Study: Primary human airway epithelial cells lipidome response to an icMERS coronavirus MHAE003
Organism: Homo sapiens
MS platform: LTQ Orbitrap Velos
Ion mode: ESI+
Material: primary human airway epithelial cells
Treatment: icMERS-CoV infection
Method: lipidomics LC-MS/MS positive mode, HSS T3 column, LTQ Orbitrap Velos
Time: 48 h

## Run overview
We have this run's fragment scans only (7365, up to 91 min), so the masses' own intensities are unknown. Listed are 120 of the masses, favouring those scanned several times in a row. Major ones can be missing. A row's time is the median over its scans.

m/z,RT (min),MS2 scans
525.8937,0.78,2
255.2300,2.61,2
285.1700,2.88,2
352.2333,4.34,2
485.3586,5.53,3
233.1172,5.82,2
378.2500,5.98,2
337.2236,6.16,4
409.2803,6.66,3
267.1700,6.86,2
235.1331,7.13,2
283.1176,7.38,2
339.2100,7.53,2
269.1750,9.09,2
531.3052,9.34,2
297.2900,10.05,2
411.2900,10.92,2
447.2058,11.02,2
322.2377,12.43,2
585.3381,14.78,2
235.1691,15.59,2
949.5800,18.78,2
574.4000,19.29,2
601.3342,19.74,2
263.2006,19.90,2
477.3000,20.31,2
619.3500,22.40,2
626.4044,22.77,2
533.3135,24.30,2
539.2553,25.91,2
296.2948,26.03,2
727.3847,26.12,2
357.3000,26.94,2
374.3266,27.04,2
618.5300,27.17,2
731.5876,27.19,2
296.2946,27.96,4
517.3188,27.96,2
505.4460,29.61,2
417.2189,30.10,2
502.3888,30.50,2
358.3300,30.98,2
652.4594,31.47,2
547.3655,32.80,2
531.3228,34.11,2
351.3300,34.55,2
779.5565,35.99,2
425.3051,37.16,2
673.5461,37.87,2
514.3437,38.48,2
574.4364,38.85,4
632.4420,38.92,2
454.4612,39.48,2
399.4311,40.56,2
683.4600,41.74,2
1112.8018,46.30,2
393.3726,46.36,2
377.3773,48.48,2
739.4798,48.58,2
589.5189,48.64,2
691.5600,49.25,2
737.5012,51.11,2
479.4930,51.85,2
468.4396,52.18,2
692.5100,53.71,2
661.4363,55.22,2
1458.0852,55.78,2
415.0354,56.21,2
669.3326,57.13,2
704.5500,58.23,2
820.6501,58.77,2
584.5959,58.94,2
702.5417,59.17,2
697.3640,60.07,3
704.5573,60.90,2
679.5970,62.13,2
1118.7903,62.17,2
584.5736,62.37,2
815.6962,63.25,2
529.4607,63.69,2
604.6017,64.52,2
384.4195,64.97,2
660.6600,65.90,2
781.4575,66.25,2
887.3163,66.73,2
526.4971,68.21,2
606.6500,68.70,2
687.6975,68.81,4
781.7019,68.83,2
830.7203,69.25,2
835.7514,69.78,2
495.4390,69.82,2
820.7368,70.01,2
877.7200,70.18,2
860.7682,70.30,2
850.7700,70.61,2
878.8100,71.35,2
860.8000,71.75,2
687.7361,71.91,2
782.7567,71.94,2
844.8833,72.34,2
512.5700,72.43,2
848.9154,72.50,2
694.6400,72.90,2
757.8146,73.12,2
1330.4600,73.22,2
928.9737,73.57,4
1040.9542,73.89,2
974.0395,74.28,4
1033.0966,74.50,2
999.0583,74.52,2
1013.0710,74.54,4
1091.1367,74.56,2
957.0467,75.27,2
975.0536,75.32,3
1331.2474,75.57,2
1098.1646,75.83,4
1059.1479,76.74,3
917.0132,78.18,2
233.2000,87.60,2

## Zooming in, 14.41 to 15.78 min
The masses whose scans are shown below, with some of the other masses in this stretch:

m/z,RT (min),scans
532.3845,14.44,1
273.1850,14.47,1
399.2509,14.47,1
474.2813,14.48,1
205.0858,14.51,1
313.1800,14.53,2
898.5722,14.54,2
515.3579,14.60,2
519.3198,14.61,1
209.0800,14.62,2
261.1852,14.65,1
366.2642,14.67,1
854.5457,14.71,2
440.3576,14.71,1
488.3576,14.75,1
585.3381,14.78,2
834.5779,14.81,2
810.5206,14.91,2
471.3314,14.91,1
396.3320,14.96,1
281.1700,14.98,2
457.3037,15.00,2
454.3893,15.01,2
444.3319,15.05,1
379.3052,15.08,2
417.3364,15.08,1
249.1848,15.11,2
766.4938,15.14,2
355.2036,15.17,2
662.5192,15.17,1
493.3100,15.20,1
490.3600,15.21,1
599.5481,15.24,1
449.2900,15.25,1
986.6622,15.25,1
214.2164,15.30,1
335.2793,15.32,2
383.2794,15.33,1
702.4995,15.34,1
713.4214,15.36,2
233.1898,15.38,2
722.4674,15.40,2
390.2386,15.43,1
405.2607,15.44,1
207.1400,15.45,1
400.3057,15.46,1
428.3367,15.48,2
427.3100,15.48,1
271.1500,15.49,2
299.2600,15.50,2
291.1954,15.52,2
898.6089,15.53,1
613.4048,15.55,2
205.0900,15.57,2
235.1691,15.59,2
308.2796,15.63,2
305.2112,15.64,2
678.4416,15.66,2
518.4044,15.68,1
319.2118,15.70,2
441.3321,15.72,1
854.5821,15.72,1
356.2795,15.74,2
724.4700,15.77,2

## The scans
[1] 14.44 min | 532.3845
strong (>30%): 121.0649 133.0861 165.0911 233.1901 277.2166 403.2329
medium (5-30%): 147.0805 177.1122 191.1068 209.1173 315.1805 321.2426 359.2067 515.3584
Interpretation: Losses from the precursor: NH3 to 515.3584. Assigned ions: 403.2329 C20H35O8+, 277.2166 C18H29O2+, 233.1901 C16H25O+, 209.1173 C12H17O3+, 165.0911 C10H13O2+, 121.0649 C8H9O+. [M+NH4]+ of C28H50O8, probably CC(C)(C)CC(C)(C)c1ccc(OCCOCCOCCOCCOCCOCCOCCO)cc1. Confidence 0.74. Likely class: Benzene and substituted derivatives.
Ranked candidates for C28H50O8 [M+NH4]+:
74% CC(C)(C)CC(C)(C)c1ccc(OCCOCCOCCOCCOCCOCCOCCO)cc1
26% not listed

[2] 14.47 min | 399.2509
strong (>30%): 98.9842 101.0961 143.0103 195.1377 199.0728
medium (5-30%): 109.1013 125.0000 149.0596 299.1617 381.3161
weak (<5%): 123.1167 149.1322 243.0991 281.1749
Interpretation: Fragment formulas: 199.0728 C6H16O5P+, 195.1377 C12H19O2+, 143.0103 C2H8O5P+, 125.0000 C2H6O4P+, 101.0961 C6H13O+, 98.9842 H4O4P+. [M+H]+ of C18H39O7P, probably Tri(butoxyethyl)phosphate, CCCCOCCOP(=O)(OCCOCCCC)OCCOCCCC. Confidence 0.87. Likely class: Organic phosphoric acids and derivatives.
Ranked candidates for C18H39O7P [M+H]+:
87% Tri(butoxyethyl)phosphate, CCCCOCCOP(=O)(OCCOCCCC)OCCOCCCC
13% not listed

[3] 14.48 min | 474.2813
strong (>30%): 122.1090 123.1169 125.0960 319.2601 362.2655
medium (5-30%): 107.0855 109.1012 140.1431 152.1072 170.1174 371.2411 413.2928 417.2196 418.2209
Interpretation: Losses from the precursor: C4H8 to 418.2209. Low-mass fragments fit 140.1431 C9H18N+, 123.1169 C9H15+, 109.1012 C8H13+, 107.0855 C8H11+. Tentative formulas, best first: C25H41NNaO6+, score 0.09.

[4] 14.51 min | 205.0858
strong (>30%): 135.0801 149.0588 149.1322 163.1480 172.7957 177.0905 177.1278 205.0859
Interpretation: Losses from the precursor: CO to 177.0905. Assigned ions: 149.0588 C9H9O2+, 135.0801 C9H11O+. Tentative composition C12H13O3+.

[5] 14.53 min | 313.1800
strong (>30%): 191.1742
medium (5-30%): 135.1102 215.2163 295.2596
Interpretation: The ion is C20H25O3+. A better scan would help confirm this. Some main peaks are unassigned, so the spectrum may be mixed.

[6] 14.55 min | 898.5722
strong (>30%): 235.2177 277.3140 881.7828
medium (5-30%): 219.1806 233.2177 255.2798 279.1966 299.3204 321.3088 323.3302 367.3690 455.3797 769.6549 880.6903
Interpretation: The ion is C44H84NO17+. A better scan would help confirm this. Some main peaks are unassigned, so the spectrum may be mixed.

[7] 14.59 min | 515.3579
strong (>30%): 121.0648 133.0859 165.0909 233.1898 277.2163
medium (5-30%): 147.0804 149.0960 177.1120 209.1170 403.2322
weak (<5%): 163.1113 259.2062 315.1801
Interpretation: Tentatively CC(C)(C)CC(C)(C)c1ccc(OCCOCCOCCOCCOCCOCCOCCO)cc1 (C28H50O8, [M+H]+). Confidence 0.67. Likely class: Benzene and substituted derivatives.
Ranked candidates for C28H50O8 [M+H]+:
67% CC(C)(C)CC(C)(C)c1ccc(OCCOCCOCCOCCOCCOCCOCCO)cc1
3% CCCCCCCCc1ccc(OCCOCCOCCOCCOCCOCCOCCO)cc1
30% not listed

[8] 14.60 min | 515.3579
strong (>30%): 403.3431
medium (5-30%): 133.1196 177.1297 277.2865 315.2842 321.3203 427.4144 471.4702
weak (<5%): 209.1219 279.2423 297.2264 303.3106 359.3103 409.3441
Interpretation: Tentatively CC(C)(C)CC(C)(C)c1ccc(OCCOCCOCCOCCOCCOCCOCCO)cc1 (C28H50O8, [M+H]+). Confidence 0.61. Likely class: Benzene and substituted derivatives. A better scan would help confirm this.
Ranked candidates for C28H50O8 [M+H]+:
61% CC(C)(C)CC(C)(C)c1ccc(OCCOCCOCCOCCOCCOCCOCCO)cc1
3% CCCCCCCCc1ccc(OCCOCCOCCOCCOCCOCCOCCO)cc1
36% not listed

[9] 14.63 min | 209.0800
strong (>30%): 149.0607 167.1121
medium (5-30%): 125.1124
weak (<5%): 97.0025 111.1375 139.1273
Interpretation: Tentative composition C11H13O4+. Confidence 0.86.
Ranked candidates for C11H12O4 [M+H]+:
12% methyl 4-(2-methoxy-2-oxoethyl)benzoate, COC(=O)Cc1ccc(C(=O)OC)cc1
88% not listed

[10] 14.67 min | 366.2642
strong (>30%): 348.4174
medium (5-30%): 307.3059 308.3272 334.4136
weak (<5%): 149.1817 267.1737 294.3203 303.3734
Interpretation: Tentative composition C21H36NO4+. A better scan would help confirm this. Some main peaks are unassigned, so the spectrum may be mixed.

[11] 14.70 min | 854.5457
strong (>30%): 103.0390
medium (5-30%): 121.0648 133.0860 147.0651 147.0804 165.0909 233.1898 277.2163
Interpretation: Assigned product ions: 277.2163 C18H29O2+, 233.1898 C16H25O+, 147.0804 C10H11O+, 147.0651 C6H11O4+, 121.0648 C8H9O+, 103.0390 C4H7O3+. [M+NH4]+ of C42H76O16; a weak lead is CCCCCCCCc1ccc(OCCOCCOCCOCCOCCOCCOCCOCCOCCOCCOCCOCCOCCOCC(=O)O)cc1 or something close to it. Confidence 0.51.

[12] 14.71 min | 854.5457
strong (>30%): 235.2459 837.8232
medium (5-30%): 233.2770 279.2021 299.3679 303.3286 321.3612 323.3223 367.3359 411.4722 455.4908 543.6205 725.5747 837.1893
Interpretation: The ion is C42H80NO16+. A better scan would help confirm this. Some main peaks are unassigned, so the spectrum may be mixed.

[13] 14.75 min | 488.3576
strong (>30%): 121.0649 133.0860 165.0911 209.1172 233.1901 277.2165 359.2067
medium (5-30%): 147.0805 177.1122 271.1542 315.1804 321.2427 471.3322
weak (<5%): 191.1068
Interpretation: Losses from the precursor: NH3 to 471.3322. [M+NH4]+ of C26H46O7, probably CC(C)(C)CC(C)(C)c1ccc(OCCOCCOCCOCCOCCOCCO)cc1. Confidence 0.73. Likely class: Benzene and substituted derivatives.
Ranked candidates for C26H46O7 [M+NH4]+:
73% CC(C)(C)CC(C)(C)c1ccc(OCCOCCOCCOCCOCCOCCO)cc1
27% not listed

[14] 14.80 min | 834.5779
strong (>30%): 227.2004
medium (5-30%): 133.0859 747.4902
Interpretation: [M+NH4]+ of C40H80O16; a weak lead is CCCCCCCCCCCC(=O)OCCOCCOCCOCCOCCOCCOCCOCCOCCOCCOCCOCCOCCOCCO or something close to it. Confidence 0.51.

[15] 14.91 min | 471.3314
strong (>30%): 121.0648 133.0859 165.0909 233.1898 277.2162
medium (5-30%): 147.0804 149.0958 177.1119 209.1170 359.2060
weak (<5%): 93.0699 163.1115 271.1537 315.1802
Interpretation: Tentatively CC(C)(C)CC(C)(C)c1ccc(OCCOCCOCCOCCOCCOCCO)cc1 (C26H46O7, [M+H]+). Confidence 0.67. Likely class: Benzene and substituted derivatives.
Ranked candidates for C26H46O7 [M+H]+:
67% CC(C)(C)CC(C)(C)c1ccc(OCCOCCOCCOCCOCCOCCO)cc1
33% not listed

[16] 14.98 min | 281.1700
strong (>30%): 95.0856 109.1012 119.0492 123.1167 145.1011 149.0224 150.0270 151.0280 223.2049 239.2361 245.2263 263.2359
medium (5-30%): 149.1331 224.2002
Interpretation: Tentative composition C14H26NaO4+. This spectrum alone may not be enough to confirm it. Confidence 0.51.

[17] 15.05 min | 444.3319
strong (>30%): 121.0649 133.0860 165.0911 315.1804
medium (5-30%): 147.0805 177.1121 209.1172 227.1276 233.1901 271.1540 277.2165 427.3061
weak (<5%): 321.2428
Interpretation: Losses from the precursor: NH3 to 427.3061. [M+NH4]+ of C24H42O6, probably CC(C)(C)CC(C)(C)c1ccc(OCCOCCOCCOCCOCCO)cc1. Confidence 0.71. Likely class: Benzene and substituted derivatives.
Ranked candidates for C24H42O6 [M+NH4]+:
71% CC(C)(C)CC(C)(C)c1ccc(OCCOCCOCCOCCOCCO)cc1
4% CCCCCC(C)(C)c1ccc(OCCOCCOCCOCCOCCO)cc1
25% not listed

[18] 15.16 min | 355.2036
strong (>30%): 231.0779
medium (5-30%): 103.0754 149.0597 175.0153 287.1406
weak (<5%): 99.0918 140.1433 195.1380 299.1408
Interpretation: Losses from the precursor: C5H8 to 287.1406. Assigned product ions: 287.1406 C14H24O4P+, 231.0779 C10H16O4P+, 175.0153 C6H8O4P+. Tentative composition C19H32O4P+. Confidence 0.61.

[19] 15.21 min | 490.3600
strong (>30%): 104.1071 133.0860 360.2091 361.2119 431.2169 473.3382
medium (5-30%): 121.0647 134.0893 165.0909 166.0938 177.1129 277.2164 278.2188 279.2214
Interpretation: Low-mass fragments fit 104.1071 C5H14NO+.

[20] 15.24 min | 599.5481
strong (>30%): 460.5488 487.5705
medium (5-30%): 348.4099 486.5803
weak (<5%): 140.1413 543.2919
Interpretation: Tentative composition C35H67N8+. A better scan would help confirm this. Some main peaks are unassigned, so the spectrum may be mixed.

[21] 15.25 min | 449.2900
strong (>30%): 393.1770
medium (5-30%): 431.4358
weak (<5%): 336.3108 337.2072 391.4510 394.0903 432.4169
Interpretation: Tentative composition C24H42NaO6+. Another ion of the same compound would help confirm this. Some main peaks are unassigned, so the spectrum may be mixed.

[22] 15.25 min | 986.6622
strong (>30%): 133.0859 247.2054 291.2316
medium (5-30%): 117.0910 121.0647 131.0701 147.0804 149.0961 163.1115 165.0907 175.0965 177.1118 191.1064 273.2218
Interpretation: Peaks explained: 291.2316 C19H31O2+, 247.2054 C17H27O+, 177.1118 C8H17O4+, 147.0804 C10H11O+, 133.0859 C6H13O3+, 121.0647 C8H9O+. Tentatively CCCCCCCCCc1ccc(OCCOCCOCCOCCOCCOCCOCCOCCOCCOCCOCCOCCOCCOCCOCCOCCOCCO)cc1 (C49H92O18, [M+NH4]+). Confidence 0.60.
Ranked candidates for C49H92O18 [M+NH4]+:
60% CCCCCCCCCc1ccc(OCCOCCOCCOCCOCCOCCOCCOCCOCCOCCOCCOCCOCCOCCOCCOCCOCCO)cc1
40% not listed

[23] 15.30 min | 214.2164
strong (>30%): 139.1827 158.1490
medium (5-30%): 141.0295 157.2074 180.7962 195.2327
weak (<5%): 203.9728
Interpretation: Tentative composition C13H28NO+. A better scan would help confirm this. Some main peaks are unassigned, so the spectrum may be mixed.

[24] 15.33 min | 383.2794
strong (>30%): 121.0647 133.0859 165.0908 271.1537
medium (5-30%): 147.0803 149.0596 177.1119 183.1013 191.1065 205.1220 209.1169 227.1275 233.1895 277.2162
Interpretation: Fragments: 271.1537 C14H23O5+, 165.0908 C10H13O2+, 121.0647 C8H9O+. [M+H]+ of C22H38O5, probably Triton X-45(n=4), CC(C)(C)CC(C)(C)c1ccc(OCCOCCOCCOCCO)cc1. Confidence 0.75. Likely class: Benzene and substituted derivatives.
Ranked candidates for C22H38O5 [M+H]+:
75% Triton X-45(n=4), CC(C)(C)CC(C)(C)c1ccc(OCCOCCOCCOCCO)cc1
25% not listed

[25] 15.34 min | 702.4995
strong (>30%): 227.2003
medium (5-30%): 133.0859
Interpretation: Assigned product ions: 227.2003 C14H27O2+, 133.0859 C6H13O3+. [M+NH4]+ of C34H68O13; probably CCCCCCCCCCCC(=O)OCCOCCOCCOCCOCCOCCOCCOCCOCCOCCOCCO or a near isomer. Confidence 0.75. Likely class: Fatty Acyls.

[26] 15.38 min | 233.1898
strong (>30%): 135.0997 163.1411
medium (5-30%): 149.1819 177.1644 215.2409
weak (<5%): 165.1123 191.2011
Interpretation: The ion is C16H25O+. A better scan would help confirm this. Some main peaks are unassigned, so the spectrum may be mixed.

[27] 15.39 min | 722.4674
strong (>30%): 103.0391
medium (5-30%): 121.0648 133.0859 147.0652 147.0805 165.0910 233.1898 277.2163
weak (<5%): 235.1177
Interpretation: Fragments: 277.2163 C18H29O2+, 233.1898 C16H25O+, 103.0391 C4H7O3+. Tentatively CC(C)(C)CC(C)(C)c1ccc(OCCOCCOCCOCCOCCOCCOCCOCCOCCOCCOCC(=O)O)cc1 (C36H64O13, [M+NH4]+). Confidence 0.54.
Ranked candidates for C36H64O13 [M+NH4]+:
54% CC(C)(C)CC(C)(C)c1ccc(OCCOCCOCCOCCOCCOCCOCCOCCOCCOCCOCC(=O)O)cc1
14% CCCCCCCCc1ccc(OCCOCCOCCOCCOCCOCCOCCOCCOCCOCCOCC(=O)O)cc1
32% not listed

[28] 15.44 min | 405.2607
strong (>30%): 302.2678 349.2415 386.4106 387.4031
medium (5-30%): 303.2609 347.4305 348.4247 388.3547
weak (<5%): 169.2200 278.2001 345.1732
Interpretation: The ion is C22H38NaO5+. Another ion of the same compound would help confirm this.

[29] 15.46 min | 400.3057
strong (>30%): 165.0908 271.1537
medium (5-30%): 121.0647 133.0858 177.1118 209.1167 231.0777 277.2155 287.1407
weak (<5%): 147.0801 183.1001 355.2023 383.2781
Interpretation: [M+NH4]+ of C22H38O5, probably Triton X-45(n=4), CC(C)(C)CC(C)(C)c1ccc(OCCOCCOCCOCCO)cc1. Confidence 0.73.
Ranked candidates for C22H38O5 [M+NH4]+:
73% Triton X-45(n=4), CC(C)(C)CC(C)(C)c1ccc(OCCOCCOCCOCCO)cc1
4% CCCCCC(C)(C)c1ccc(OCCOCCOCCOCCO)cc1
23% not listed

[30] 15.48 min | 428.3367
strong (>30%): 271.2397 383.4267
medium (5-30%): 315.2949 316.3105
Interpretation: The ion is C24H46NO5+. A better scan would help confirm this. Some main peaks are unassigned, so the spectrum may be mixed.

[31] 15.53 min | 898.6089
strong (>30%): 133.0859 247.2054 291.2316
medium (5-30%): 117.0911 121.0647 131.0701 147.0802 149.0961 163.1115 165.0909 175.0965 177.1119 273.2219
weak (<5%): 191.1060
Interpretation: [M+NH4]+ of C45H84O16; a weak lead is CCCCCCCCCc1ccc(OCCOCCOCCOCCOCCOCCOCCOCCOCCOCCOCCOCCOCCOCCOCCO)cc1 or something close to it. Confidence 0.52.
Ranked candidates for C45H84O16 [M+NH4]+:
25% CCCCCCCCCc1ccc(OCCOCCOCCOCCOCCOCCOCCOCCOCCOCCOCCOCCOCCOCCOCCO)cc1
4% CCCCCC(C)(CC)c1ccc(OCCOCCOCCOCCOCCOCCOCCOCCOCCOCCOCCOCCOCCOCCOCCO)cc1
71% not listed

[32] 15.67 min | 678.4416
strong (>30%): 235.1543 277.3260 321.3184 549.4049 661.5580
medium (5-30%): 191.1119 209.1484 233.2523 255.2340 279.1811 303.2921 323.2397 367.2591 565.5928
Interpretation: The ion is C34H64NO12+. A better scan would help confirm this. Some main peaks are unassigned, so the spectrum may be mixed.

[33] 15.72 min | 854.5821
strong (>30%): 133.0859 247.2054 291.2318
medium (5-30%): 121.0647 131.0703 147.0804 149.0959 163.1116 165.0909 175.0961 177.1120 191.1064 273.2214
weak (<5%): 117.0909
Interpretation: [M+NH4]+ of C43H80O15; a weak lead is CCCCCCCCCc1ccc(OCCOCCOCCOCCOCCOCCOCCOCCOCCOCCOCCOCCOCCOCCO)cc1 or something close to it. Confidence 0.52. Likely class: Phenol ethers.
Ranked candidates for C43H80O15 [M+NH4]+:
23% CCCCCCCCCc1ccc(OCCOCCOCCOCCOCCOCCOCCOCCOCCOCCOCCOCCOCCOCCO)cc1
4% CCC(C)CCC(CC)c1ccc(OCCOCCOCCOCCOCCOCCOCCOCCOCCOCCOCCOCCOCCOCCO)cc1
3% CCCCCCC(C)(C)c1ccc(OCCOCCOCCOCCOCCOCCOCCOCCOCCOCCOCCOCCOCCOCCO)cc1
70% not listed

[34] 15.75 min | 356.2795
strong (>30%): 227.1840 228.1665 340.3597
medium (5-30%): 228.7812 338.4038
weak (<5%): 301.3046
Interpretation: Tentative composition C20H38NO4+. A better scan would help confirm this. Some main peaks are unassigned, so the spectrum may be mixed.

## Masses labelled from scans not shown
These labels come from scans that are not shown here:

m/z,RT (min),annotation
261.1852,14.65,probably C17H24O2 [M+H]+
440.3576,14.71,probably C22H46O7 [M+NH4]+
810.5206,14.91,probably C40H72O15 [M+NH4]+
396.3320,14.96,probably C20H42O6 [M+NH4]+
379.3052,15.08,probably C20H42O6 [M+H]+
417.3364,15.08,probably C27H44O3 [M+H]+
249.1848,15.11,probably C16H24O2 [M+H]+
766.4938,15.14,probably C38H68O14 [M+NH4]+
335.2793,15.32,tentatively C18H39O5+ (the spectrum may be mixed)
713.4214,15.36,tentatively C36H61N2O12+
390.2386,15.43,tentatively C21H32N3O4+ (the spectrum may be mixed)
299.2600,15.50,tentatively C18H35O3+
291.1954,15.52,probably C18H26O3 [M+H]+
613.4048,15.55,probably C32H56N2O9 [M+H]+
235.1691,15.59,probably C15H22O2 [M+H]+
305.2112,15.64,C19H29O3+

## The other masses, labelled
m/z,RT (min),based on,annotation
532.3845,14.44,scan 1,"likely CC(C)(C)CC(C)(C)c1ccc(OCCOCCOCCOCCOCCOCCOCCO)cc1, C28H50O8 [M+NH4]+, usually a lab contaminant"
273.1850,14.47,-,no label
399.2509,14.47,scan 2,"likely Tri(butoxyethyl)phosphate, C18H39O7P [M+H]+, usually a lab contaminant"
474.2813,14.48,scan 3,no label
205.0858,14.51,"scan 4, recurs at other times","tentatively C12H13O3+ (perhaps background, or a peak's tail)"
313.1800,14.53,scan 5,probably C20H25O3+ (the spectrum may be mixed)
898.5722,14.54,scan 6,probably C44H84NO17+ (the spectrum may be mixed)
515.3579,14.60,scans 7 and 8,"tentatively CC(C)(C)CC(C)(C)c1ccc(OCCOCCOCCOCCOCCOCCOCCO)cc1, C28H50O8 [M+H]+, usually a lab contaminant"
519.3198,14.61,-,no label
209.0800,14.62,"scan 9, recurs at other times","tentatively C11H13O4+ (perhaps background, or a peak's tail)"
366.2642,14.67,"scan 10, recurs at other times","tentatively C21H36NO4+ (the spectrum may be mixed) (perhaps background, or a peak's tail)"
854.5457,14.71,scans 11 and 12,"tentatively CCCCCCCCc1ccc(OCCOCCOCCOCCOCCOCCOCCOCCOCCOCCOCCOCCOCCOCC(=O)O)cc1 or an isomer, C42H76O16 [M+NH4]+, usually a lab contaminant"
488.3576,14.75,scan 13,"likely CC(C)(C)CC(C)(C)c1ccc(OCCOCCOCCOCCOCCOCCO)cc1, C26H46O7 [M+NH4]+, usually a lab contaminant"
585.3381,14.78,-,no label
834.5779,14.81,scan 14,"tentatively CCCCCCCCCCCC(=O)OCCOCCOCCOCCOCCOCCOCCOCCOCCOCCOCCOCCOCCOCCO or an isomer, C40H80O16 [M+NH4]+, usually a lab contaminant"
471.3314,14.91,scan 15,"tentatively CC(C)(C)CC(C)(C)c1ccc(OCCOCCOCCOCCOCCOCCO)cc1, C26H46O7 [M+H]+, usually a lab contaminant"
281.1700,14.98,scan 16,tentatively C14H26NaO4+
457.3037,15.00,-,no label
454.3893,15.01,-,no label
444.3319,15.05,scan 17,"likely CC(C)(C)CC(C)(C)c1ccc(OCCOCCOCCOCCOCCO)cc1, C24H42O6 [M+NH4]+, usually a lab contaminant"
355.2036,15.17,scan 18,tentatively C19H32O4P+
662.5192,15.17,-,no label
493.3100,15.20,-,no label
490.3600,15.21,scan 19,no label
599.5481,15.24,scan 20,tentatively C35H67N8+ (the spectrum may be mixed)
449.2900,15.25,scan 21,tentatively C24H42NaO6+ (the spectrum may be mixed)
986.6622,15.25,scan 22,"tentatively CCCCCCCCCc1ccc(OCCOCCOCCOCCOCCOCCOCCOCCOCCOCCOCCOCCOCCOCCOCCOCCOCCO)cc1, C49H92O18 [M+NH4]+, usually a lab contaminant"
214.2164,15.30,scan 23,tentatively C13H28NO+ (the spectrum may be mixed)
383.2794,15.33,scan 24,"likely Triton X-45(n=4), C22H38O5 [M+H]+, usually a lab contaminant"
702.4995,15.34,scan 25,"likely CCCCCCCCCCCC(=O)OCCOCCOCCOCCOCCOCCOCCOCCOCCOCCOCCO or an isomer, C34H68O13 [M+NH4]+, usually a lab contaminant"
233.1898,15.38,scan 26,probably C16H25O+ (the spectrum may be mixed)
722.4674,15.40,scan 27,"tentatively CC(C)(C)CC(C)(C)c1ccc(OCCOCCOCCOCCOCCOCCOCCOCCOCCOCCOCC(=O)O)cc1, C36H64O13 [M+NH4]+, usually a lab contaminant"
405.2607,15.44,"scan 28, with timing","probably [M+Na]+ of the molecule that gives 400.3057 (likely Triton X-45(n=4)), usually a lab contaminant"
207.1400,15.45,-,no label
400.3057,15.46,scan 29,"likely Triton X-45(n=4), C22H38O5 [M+NH4]+, usually a lab contaminant"
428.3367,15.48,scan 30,probably C24H46NO5+ (the spectrum may be mixed)
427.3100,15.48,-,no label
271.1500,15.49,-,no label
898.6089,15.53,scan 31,"tentatively CCCCCCCCCc1ccc(OCCOCCOCCOCCOCCOCCOCCOCCOCCOCCOCCOCCOCCOCCOCCO)cc1 or an isomer, C45H84O16 [M+NH4]+, usually a lab contaminant"
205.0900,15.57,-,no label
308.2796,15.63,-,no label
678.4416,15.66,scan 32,"probably C34H64NO12+ (the spectrum may be mixed), in a PEG-type series, so probably a contaminant"
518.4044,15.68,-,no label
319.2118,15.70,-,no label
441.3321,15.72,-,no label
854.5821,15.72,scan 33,"tentatively CCCCCCCCCc1ccc(OCCOCCOCCOCCOCCOCCOCCOCCOCCOCCOCCOCCOCCOCCO)cc1 or an isomer, C43H80O15 [M+NH4]+, usually a lab contaminant"
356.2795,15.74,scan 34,tentatively C20H38NO4+ (the spectrum may be mixed)
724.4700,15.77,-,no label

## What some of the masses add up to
- At 15.46 min, 2 masses probably come from one molecule, likely Triton X-45(n=4) (C22H38O5), usually a lab contaminant: 400.3057 [M+NH4]+ and 405.2607 [M+Na]+.